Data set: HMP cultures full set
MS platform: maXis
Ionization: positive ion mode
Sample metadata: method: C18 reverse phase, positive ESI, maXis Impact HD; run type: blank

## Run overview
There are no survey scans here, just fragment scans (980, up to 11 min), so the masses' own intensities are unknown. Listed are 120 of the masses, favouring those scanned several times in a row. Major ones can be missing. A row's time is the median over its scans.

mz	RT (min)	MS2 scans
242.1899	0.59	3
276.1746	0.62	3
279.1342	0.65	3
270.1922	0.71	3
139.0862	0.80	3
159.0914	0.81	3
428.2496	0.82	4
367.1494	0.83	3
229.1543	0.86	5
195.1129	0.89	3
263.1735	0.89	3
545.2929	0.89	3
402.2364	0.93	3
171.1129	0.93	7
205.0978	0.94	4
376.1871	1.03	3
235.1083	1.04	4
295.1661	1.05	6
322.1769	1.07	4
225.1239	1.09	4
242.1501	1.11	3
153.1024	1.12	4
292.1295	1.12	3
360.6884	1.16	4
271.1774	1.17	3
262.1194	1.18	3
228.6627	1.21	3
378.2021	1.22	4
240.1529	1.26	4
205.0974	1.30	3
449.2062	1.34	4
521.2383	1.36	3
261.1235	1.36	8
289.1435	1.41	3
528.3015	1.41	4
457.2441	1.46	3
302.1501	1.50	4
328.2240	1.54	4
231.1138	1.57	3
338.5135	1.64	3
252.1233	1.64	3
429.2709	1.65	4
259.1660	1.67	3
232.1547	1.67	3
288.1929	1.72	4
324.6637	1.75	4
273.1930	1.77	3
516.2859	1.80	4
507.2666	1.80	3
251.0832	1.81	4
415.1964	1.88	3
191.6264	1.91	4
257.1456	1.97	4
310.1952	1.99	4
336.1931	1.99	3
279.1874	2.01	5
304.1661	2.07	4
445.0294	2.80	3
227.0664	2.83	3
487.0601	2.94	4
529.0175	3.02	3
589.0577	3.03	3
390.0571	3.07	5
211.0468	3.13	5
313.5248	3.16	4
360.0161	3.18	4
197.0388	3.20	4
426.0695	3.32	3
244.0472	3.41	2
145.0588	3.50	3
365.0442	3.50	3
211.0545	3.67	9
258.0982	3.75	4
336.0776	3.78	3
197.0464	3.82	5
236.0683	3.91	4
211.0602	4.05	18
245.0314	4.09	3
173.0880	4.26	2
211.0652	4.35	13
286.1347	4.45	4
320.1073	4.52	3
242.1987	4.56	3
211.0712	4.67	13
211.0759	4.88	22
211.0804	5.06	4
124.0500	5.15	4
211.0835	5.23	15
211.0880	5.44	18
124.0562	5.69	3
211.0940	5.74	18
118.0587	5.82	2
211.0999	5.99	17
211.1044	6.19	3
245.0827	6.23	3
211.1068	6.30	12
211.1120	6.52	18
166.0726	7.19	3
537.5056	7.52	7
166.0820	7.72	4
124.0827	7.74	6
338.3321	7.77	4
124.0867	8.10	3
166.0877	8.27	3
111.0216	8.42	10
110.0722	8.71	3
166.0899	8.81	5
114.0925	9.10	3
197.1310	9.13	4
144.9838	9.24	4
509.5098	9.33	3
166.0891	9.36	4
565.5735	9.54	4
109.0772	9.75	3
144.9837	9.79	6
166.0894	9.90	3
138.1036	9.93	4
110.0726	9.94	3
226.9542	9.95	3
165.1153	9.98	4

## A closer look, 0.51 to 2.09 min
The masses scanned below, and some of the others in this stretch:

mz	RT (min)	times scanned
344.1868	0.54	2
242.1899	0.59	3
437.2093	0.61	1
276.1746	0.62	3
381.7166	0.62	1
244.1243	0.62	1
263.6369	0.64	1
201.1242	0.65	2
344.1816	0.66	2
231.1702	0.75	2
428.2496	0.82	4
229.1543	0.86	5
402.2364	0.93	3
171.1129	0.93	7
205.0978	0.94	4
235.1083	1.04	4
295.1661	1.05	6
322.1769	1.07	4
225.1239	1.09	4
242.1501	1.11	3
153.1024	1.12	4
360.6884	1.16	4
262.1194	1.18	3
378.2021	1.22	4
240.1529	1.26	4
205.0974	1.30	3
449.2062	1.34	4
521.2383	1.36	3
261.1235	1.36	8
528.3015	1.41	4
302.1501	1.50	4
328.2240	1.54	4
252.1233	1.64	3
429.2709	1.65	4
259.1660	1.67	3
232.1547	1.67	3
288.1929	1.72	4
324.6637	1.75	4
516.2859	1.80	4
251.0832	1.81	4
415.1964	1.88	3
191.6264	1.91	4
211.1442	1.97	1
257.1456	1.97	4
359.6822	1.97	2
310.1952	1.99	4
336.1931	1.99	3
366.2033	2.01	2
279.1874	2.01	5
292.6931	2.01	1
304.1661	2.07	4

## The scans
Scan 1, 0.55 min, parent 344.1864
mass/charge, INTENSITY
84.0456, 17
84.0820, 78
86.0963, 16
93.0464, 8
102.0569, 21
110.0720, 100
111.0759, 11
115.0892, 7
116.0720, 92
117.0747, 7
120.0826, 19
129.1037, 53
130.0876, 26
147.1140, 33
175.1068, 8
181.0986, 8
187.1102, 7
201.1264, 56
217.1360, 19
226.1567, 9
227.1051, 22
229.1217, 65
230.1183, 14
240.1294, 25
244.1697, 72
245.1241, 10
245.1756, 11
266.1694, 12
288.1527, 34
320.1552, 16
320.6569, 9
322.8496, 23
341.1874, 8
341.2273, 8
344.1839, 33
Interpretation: Best ion formula, uncertain: C20H26NO4+.

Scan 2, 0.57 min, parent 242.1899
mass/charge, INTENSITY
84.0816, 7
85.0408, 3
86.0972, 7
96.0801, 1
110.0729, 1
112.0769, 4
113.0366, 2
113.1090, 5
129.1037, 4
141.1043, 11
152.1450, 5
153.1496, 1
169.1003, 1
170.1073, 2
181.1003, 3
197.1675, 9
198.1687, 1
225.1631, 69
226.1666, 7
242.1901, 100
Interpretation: Best ion formula, uncertain: C17H24N+. A better scan would help confirm this.
Fragment ions: 84.0816: C5H10N+ | 86.0972: C5H12N+ | 225.1631: C17H21+ loss of NH3 | 242.1901: C17H24N+ (precursor)

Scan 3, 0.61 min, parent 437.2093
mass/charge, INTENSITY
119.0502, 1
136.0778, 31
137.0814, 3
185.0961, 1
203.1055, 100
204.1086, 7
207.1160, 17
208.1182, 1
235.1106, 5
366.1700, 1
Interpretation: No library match. Ranked ion formulas (unconfirmed): C22H33N2O5S+, score 0.08.

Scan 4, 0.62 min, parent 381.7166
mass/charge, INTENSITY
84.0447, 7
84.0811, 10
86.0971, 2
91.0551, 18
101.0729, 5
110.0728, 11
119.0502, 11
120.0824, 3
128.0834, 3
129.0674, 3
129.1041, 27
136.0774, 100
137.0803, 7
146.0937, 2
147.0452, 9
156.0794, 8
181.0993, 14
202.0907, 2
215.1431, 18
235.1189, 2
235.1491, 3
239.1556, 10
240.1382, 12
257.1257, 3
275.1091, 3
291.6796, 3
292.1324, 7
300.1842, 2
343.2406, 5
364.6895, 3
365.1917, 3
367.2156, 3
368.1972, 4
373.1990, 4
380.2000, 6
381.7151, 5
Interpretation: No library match. No confident formula. Fragments with one fitting formula: 91.0551 C7H7+, 84.0811 C5H10N+, 84.0447 C4H6NO+. Often a marker: 91.0551 (benzyl or tropylium); isomers are possible.

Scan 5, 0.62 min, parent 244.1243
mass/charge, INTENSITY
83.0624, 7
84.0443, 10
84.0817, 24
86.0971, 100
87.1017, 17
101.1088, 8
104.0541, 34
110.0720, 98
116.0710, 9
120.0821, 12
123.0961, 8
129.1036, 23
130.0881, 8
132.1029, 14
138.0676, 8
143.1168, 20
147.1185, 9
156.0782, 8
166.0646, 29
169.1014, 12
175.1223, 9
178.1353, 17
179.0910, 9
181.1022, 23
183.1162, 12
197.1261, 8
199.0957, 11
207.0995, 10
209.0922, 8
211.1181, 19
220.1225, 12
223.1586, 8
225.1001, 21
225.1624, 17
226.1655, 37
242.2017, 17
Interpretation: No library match. No confident formula. Fragments with one fitting formula: 169.1014 C13H13+.

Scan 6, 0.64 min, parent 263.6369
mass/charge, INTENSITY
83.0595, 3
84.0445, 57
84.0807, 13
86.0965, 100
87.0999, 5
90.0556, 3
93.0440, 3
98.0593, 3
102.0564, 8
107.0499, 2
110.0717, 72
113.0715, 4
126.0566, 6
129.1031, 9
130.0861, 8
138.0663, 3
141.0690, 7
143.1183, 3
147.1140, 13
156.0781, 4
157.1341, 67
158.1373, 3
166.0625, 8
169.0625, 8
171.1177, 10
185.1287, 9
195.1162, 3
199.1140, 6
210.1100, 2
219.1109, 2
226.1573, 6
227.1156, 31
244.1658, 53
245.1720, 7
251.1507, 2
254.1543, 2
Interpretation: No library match. No confident formula.

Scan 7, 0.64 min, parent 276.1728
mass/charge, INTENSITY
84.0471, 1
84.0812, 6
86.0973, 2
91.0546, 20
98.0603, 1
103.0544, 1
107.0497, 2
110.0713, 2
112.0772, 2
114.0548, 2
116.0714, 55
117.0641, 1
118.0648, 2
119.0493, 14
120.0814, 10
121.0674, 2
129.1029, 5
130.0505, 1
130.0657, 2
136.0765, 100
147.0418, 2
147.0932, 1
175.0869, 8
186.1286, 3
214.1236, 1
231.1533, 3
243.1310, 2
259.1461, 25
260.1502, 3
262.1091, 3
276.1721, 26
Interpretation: C15H22N3O2+; most likely C15H21N3O2 as [M+H]+. No structure assigned. Likely class: Carboxylic acids and derivatives.
Fragment ions: 84.0812: C5H10N+ | 91.0546: C7H7+ | 116.0714: C5H10NO2+ | 119.0493: C8H7O+ | 120.0814: C8H10N+ | 129.1029: C6H13N2O+ | 136.0765: C8H10NO+ | 175.0869: C10H11N2O+ | 276.1721: C15H22N3O2+ (precursor)
Possible structures for C15H21N3O2 [M+H]+ (probability): 22% 3-(4-aminobutyl)-6-benzylpiperazine-2,5-dione, NCCCCC1NC(=O)C(Cc2ccccc2)NC1=O | 6% CC(C)C1(C)N=C(C(N)Cc2ccc(O)cc2)NC1=O | 72% other

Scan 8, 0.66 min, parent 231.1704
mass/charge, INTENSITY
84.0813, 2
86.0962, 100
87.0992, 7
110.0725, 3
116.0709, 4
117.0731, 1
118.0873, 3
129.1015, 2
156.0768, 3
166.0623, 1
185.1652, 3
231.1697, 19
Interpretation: Tentatively H-Ile-Val-OH, CCC(C)C(N)C(=O)NC(C(=O)O)C(C)C or a related isomer (C11H22N2O3, [M+H]+). Likely class: Carboxylic acids and derivatives.
Fragment ions: 86.0962: C5H12N+ | 116.0709: C5H10NO2+ | 231.1697: C11H23N2O3+ (precursor)

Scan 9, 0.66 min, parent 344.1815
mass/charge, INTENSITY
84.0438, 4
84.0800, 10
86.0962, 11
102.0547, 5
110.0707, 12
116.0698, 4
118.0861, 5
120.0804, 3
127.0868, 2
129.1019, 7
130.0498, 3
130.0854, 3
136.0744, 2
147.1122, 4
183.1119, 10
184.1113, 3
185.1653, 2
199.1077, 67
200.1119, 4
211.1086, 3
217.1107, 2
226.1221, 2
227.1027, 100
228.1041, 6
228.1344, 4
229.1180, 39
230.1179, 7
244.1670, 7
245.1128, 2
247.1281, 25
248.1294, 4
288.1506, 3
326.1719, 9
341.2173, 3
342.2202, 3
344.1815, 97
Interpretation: Tentatively Pro-Glu-Val, CC(C)C(NC(=O)C(CCC(=O)O)NC(=O)C1CCCN1)C(=O)O or a related isomer (C15H25N3O6, [M+H]+). Likely class: Carboxylic acids and derivatives.
Fragment ions: 84.0438: C4H6NO+ | 84.0800: C5H10N+ | 86.0962: C5H12N+ | 102.0547: C4H8NO2+ | 110.0707: C5H8N3+ | 118.0861: C5H12NO2+ | 129.1019: C6H13N2O+ | 147.1122: C6H15N2O2+ | 183.1119: C9H15N2O2+ | 199.1077: C9H15N2O3+ | 227.1027: C10H15N2O4+ | 228.1344: C10H18N3O3+ | 229.1180: C10H17N2O4+ | 230.1179: C14H16NO2+ | 247.1281: C10H19N2O5+ loss of C5H7NO | 326.1719: C15H24N3O5+ loss of H2O | 344.1815: C15H26N3O6+ (precursor)

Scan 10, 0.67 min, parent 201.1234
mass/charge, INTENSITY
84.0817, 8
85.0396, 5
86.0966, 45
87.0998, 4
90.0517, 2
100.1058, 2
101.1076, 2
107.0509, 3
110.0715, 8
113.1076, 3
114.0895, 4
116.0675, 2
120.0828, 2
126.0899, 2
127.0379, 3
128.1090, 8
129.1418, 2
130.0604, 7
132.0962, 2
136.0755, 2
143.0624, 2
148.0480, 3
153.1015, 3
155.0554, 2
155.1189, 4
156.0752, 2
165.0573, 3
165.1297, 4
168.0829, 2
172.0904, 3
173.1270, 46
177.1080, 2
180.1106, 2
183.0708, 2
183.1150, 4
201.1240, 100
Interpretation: C9H17N2O3+; most likely C9H16N2O3 as [M+H]+. No structure assigned. Likely class: Carboxylic acids and derivatives.
Fragment ions: 84.0817: C5H10N+ | 85.0396: C3H5N2O+ | 86.0966: C5H12N+ | 101.1076: C5H13N2+ | 113.1076: C6H13N2+ loss of C3H4O3 | 126.0899: C7H12NO+ loss of C2H5NO2 | 127.0379: C6H7O3+ loss of C3H10N2 | 136.0755: C8H10NO+ | 153.1015: C8H13N2O+ loss of CH4O2 | 173.1270: C8H17N2O2+ loss of CO | 201.1240: C9H17N2O3+ (precursor)
Possible structures for C9H16N2O3 [M+H]+ (probability): 38% CC(C)CC1N=C(O)C(CO)N=C1O | 14% Cyclo-(Ile-Ser), CCC(C)C1NC(=O)C(CO)NC1=O | 3% 2-[[(2S)-2-amino-4-methylpentanoyl]amino]prop-2-enoic acid, C=C(NC(=O)C(N)CC(C)C)C(=O)O (in silico) | 45% other

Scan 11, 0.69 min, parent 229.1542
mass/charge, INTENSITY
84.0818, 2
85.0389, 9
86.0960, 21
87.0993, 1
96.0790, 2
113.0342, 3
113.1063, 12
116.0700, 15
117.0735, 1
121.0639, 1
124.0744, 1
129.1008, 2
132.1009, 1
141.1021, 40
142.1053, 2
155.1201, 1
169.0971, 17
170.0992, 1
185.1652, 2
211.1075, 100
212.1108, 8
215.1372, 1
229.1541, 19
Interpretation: Ion formula C11H21N2O3+; adduct and structure open. Likely class: Carboxylic acids and derivatives.
Fragment ions: 85.0389: C3H5N2O+ | 86.0960: C5H12N+ | 113.1063: C6H13N2+ | 116.0700: C5H10NO2+ | 141.1021: C7H13N2O+ loss of C4H8O2 | 169.0971: C8H13N2O2+ loss of C3H8O | 229.1541: C11H21N2O3+ (precursor)

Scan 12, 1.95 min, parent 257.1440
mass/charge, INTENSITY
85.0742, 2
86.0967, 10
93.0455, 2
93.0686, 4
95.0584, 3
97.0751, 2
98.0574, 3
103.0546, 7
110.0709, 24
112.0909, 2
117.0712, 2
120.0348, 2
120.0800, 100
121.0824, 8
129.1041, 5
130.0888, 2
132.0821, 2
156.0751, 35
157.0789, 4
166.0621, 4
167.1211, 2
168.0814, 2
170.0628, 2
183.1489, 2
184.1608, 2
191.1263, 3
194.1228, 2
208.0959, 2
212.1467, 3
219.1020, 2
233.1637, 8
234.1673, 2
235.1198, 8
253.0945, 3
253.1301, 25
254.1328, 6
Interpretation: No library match. No confident formula. Fragments with one fitting formula: 120.0800 C8H10N+, 86.0967 C5H12N+. Often a marker: 120.0800 (phenylalanine immonium); isomers are possible.

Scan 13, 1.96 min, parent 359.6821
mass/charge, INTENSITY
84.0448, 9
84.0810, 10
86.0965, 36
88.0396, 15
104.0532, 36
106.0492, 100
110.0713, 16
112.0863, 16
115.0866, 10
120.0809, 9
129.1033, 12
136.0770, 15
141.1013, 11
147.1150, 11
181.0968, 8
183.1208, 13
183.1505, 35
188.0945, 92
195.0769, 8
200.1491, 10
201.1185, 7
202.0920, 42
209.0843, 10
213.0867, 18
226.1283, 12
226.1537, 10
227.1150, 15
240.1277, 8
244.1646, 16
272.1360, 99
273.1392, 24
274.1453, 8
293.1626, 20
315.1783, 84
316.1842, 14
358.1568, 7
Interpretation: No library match. No confident formula. Fragments with one fitting formula: 120.0809 C8H10N+, 115.0866 C5H11N2O+, 106.0492 C3H8NO3+, 88.0396 C3H6NO2+, 86.0965 C5H12N+, 84.0810 C5H10N+, 84.0448 C4H6NO+. Often a marker: 86.0965 (leucine or isoleucine immonium); isomers are possible.

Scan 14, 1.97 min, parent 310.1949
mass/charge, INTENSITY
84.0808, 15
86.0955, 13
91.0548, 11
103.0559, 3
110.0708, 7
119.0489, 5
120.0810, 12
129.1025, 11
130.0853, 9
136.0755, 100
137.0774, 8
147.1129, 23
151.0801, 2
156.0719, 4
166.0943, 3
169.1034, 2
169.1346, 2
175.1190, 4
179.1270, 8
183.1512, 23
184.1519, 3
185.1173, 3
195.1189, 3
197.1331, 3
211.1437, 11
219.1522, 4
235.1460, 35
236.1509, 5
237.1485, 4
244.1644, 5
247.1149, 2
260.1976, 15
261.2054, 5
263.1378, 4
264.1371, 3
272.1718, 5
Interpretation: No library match. No confident formula. Fragments with one fitting formula: 129.1025 C6H13N2O+, 120.0810 C8H10N+, 91.0548 C7H7+, 86.0955 C5H12N+, 84.0808 C5H10N+. Often a marker: 84.0808 (lysine or pipecolate immonium); isomers are possible.

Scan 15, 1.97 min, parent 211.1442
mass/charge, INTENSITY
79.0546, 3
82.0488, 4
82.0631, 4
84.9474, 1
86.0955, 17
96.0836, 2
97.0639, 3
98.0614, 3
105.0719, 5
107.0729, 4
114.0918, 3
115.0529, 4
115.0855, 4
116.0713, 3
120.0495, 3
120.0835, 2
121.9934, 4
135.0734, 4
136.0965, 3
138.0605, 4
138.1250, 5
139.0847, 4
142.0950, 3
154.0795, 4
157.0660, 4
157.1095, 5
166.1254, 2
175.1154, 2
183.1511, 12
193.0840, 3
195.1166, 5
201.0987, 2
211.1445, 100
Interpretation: Best ion formula, uncertain: C11H19N2O2+.

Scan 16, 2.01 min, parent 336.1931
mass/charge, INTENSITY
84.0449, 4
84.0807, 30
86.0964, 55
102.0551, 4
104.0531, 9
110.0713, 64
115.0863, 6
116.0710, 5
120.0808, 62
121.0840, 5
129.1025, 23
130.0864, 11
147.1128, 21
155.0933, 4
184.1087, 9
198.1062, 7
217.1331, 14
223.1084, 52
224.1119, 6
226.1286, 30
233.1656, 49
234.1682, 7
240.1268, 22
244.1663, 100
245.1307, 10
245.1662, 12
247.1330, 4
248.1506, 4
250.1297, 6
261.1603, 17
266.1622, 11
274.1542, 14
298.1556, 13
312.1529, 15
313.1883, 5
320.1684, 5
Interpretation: C17H26N3O4+; most likely C17H25N3O4 as [M+H]+. No structure assigned. A better scan would help confirm this.
Fragment ions: 84.0807: C5H10N+ | 86.0964: C5H12N+ | 110.0713: C5H8N3+ | 115.0863: C5H11N2O+ | 116.0710: C5H10NO2+ | 120.0808: C8H10N+ | 129.1025: C6H13N2O+ | 130.0864: C6H12NO2+ | 147.1128: C6H15N2O2+ | 217.1331: C13H17N2O+ | 223.1084: C11H15N2O3+ | 233.1656: C14H21N2O+ | 240.1268: C15H16N2O+• | 247.1330: C15H19O3+ loss of C2H7N3O | 261.1603: C15H21N2O2+ loss of C2H5NO2 | 266.1622: C14H22N2O3+• | 274.1542: C15H20N3O2+ loss of C2H6O2
Possible structures for C17H25N3O4 [M+H]+ (probability): 15% Leu-Phe-Gly, CC(C)CC(N)C(=O)NC(Cc1ccccc1)C(=O)NCC(=O)O | 12% Phe-Ile-Gly, CCC(C)C(NC(=O)C(N)Cc1ccccc1)C(=O)NCC(=O)O | 9% Phe-Leu-Gly, CC(C)CC(NC(=O)C(N)Cc1ccccc1)C(=O)NCC(=O)O | 4% Ile-Phe-Gly, CCC(C)C(N)C(=O)NC(Cc1ccccc1)C(=O)NCC(=O)O | 60% other

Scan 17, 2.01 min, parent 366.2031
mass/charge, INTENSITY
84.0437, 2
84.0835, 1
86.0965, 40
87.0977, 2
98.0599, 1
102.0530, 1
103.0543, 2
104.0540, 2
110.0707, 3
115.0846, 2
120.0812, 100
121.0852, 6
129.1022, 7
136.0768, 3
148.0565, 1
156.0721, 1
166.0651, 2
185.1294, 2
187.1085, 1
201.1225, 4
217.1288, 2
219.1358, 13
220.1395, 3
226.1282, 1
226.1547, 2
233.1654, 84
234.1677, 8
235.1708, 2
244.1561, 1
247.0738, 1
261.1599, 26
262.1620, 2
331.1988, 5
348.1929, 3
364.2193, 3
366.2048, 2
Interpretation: Tentatively Phe-Leu-Ser, CC(C)CC(NC(=O)C(N)Cc1ccccc1)C(=O)NC(CO)C(=O)O or a related isomer (C18H27N3O5, [M+H]+). Likely class: Polypeptides.
Fragment ions: 86.0965: C5H12N+ | 120.0812: C8H10N+ | 129.1022: C6H13N2O+ | 201.1225: C9H17N2O3+ | 233.1654: C14H21N2O+ | 261.1599: C15H21N2O2+ | 366.2048: C18H28N3O5+ (precursor)
Possible structures for C18H27N3O5 [M+H]+ (probability): 17% Phe-Ile-Ser, CCC(C)C(NC(=O)C(N)Cc1ccccc1)C(=O)NC(CO)C(=O)O | 17% Phe-Leu-Ser, CC(C)CC(NC(=O)C(N)Cc1ccccc1)C(=O)NC(CO)C(=O)O | 3% Leu-Phe-Ser, CC(C)CC(N)C(=O)NC(Cc1ccccc1)C(=O)NC(CO)C(=O)O | 63% other

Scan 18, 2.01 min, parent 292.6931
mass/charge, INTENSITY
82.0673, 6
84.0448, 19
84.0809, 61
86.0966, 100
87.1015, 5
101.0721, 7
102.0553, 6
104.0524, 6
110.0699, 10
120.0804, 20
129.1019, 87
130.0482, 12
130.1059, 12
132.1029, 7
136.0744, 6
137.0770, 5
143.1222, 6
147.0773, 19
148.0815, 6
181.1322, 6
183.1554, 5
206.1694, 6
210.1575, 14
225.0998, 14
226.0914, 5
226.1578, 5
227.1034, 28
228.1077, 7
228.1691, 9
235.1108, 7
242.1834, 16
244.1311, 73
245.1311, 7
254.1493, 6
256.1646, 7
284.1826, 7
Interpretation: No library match. No confident formula. Fragments with one fitting formula: 86.0966 C5H12N+, 84.0809 C5H10N+, 84.0448 C4H6NO+. Often a marker: 86.0966 (leucine or isoleucine immonium), 84.0809 (lysine or pipecolate immonium), 84.0448 (glutamate or glutamine fragment); isomers are possible.

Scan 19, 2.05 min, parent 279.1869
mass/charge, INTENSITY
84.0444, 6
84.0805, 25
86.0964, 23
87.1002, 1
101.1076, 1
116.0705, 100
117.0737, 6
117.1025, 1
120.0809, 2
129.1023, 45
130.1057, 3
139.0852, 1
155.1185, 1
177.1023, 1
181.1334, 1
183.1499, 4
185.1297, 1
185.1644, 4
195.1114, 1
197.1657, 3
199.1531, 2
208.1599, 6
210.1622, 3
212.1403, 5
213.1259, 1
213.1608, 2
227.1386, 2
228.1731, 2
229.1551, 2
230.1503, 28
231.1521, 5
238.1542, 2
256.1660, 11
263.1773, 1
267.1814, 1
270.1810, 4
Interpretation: Best ion formula, uncertain: C19H23N2+. A better scan would help confirm this. Much of the strong signal is not assigned to this ion.

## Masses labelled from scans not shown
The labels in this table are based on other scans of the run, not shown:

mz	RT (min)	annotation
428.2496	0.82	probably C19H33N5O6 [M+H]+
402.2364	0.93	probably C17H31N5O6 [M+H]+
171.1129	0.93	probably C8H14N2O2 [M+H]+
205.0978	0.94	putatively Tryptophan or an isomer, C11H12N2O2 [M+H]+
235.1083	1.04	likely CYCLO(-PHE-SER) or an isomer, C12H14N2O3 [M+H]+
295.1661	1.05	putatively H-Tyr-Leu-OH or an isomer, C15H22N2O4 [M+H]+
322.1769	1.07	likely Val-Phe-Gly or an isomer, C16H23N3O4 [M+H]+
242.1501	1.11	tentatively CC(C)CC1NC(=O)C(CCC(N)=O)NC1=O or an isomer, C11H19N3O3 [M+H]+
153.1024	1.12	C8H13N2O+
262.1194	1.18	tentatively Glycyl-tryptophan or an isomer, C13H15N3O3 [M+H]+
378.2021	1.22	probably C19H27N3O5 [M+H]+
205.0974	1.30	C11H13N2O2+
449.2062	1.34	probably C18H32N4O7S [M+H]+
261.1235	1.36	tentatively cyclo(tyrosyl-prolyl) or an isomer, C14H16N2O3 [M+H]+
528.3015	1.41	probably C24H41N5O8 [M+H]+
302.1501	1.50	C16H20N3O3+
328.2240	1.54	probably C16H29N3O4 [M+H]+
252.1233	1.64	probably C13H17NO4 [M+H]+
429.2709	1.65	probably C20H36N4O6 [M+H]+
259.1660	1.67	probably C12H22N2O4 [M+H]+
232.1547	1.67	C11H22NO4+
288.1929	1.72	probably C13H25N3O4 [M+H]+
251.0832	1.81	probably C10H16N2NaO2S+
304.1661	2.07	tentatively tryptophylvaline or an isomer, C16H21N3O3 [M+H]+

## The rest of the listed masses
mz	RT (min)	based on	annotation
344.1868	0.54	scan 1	tentatively C20H26NO4+
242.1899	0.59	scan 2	tentatively C17H24N+
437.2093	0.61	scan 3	unknown
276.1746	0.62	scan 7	probably C15H21N3O2 [M+H]+
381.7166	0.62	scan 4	unknown
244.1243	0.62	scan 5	unknown
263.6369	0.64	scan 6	unknown
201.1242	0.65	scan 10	probably C9H16N2O3 [M+H]+
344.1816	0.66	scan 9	tentatively Pro-Glu-Val or an isomer, C15H25N3O6 [M+H]+
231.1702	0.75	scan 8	tentatively H-Ile-Val-OH or an isomer, C11H22N2O3 [M+H]+
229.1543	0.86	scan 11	C11H21N2O3+
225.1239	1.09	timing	probably [M+H-NH3]+ of the molecule that gives 242.1501 (tentatively CC(C)CC1NC(=O)C(CCC(N)=O)NC1=O or an isomer)
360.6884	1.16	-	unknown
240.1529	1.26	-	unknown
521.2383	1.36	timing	probably [2M+H]+ of the molecule that gives 261.1235 (tentatively cyclo(tyrosyl-prolyl) or an isomer)
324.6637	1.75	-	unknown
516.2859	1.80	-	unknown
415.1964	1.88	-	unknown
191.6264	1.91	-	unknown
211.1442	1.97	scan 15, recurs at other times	tentatively C11H19N2O2+ (perhaps background, or a peak's tail)
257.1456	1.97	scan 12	unknown
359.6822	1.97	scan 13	unknown
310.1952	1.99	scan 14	unknown
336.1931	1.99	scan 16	probably C17H25N3O4 [M+H]+
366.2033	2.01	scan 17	tentatively Phe-Leu-Ser or an isomer, C18H27N3O5 [M+H]+
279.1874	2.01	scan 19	tentatively C19H23N2+ (the spectrum may be mixed)
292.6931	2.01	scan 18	unknown

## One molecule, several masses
- At 1.11 min, 2 masses probably come from one molecule, tentatively CC(C)CC1NC(=O)C(CCC(N)=O)NC1=O or an isomer (C11H19N3O3): 242.1501 [M+H]+ and 225.1239 [M+H-NH3]+.
- At 1.36 min, 2 masses probably come from one molecule, tentatively cyclo(tyrosyl-prolyl) or an isomer (C14H16N2O3): 261.1235 [M+H]+ and 521.2383 [2M+H]+.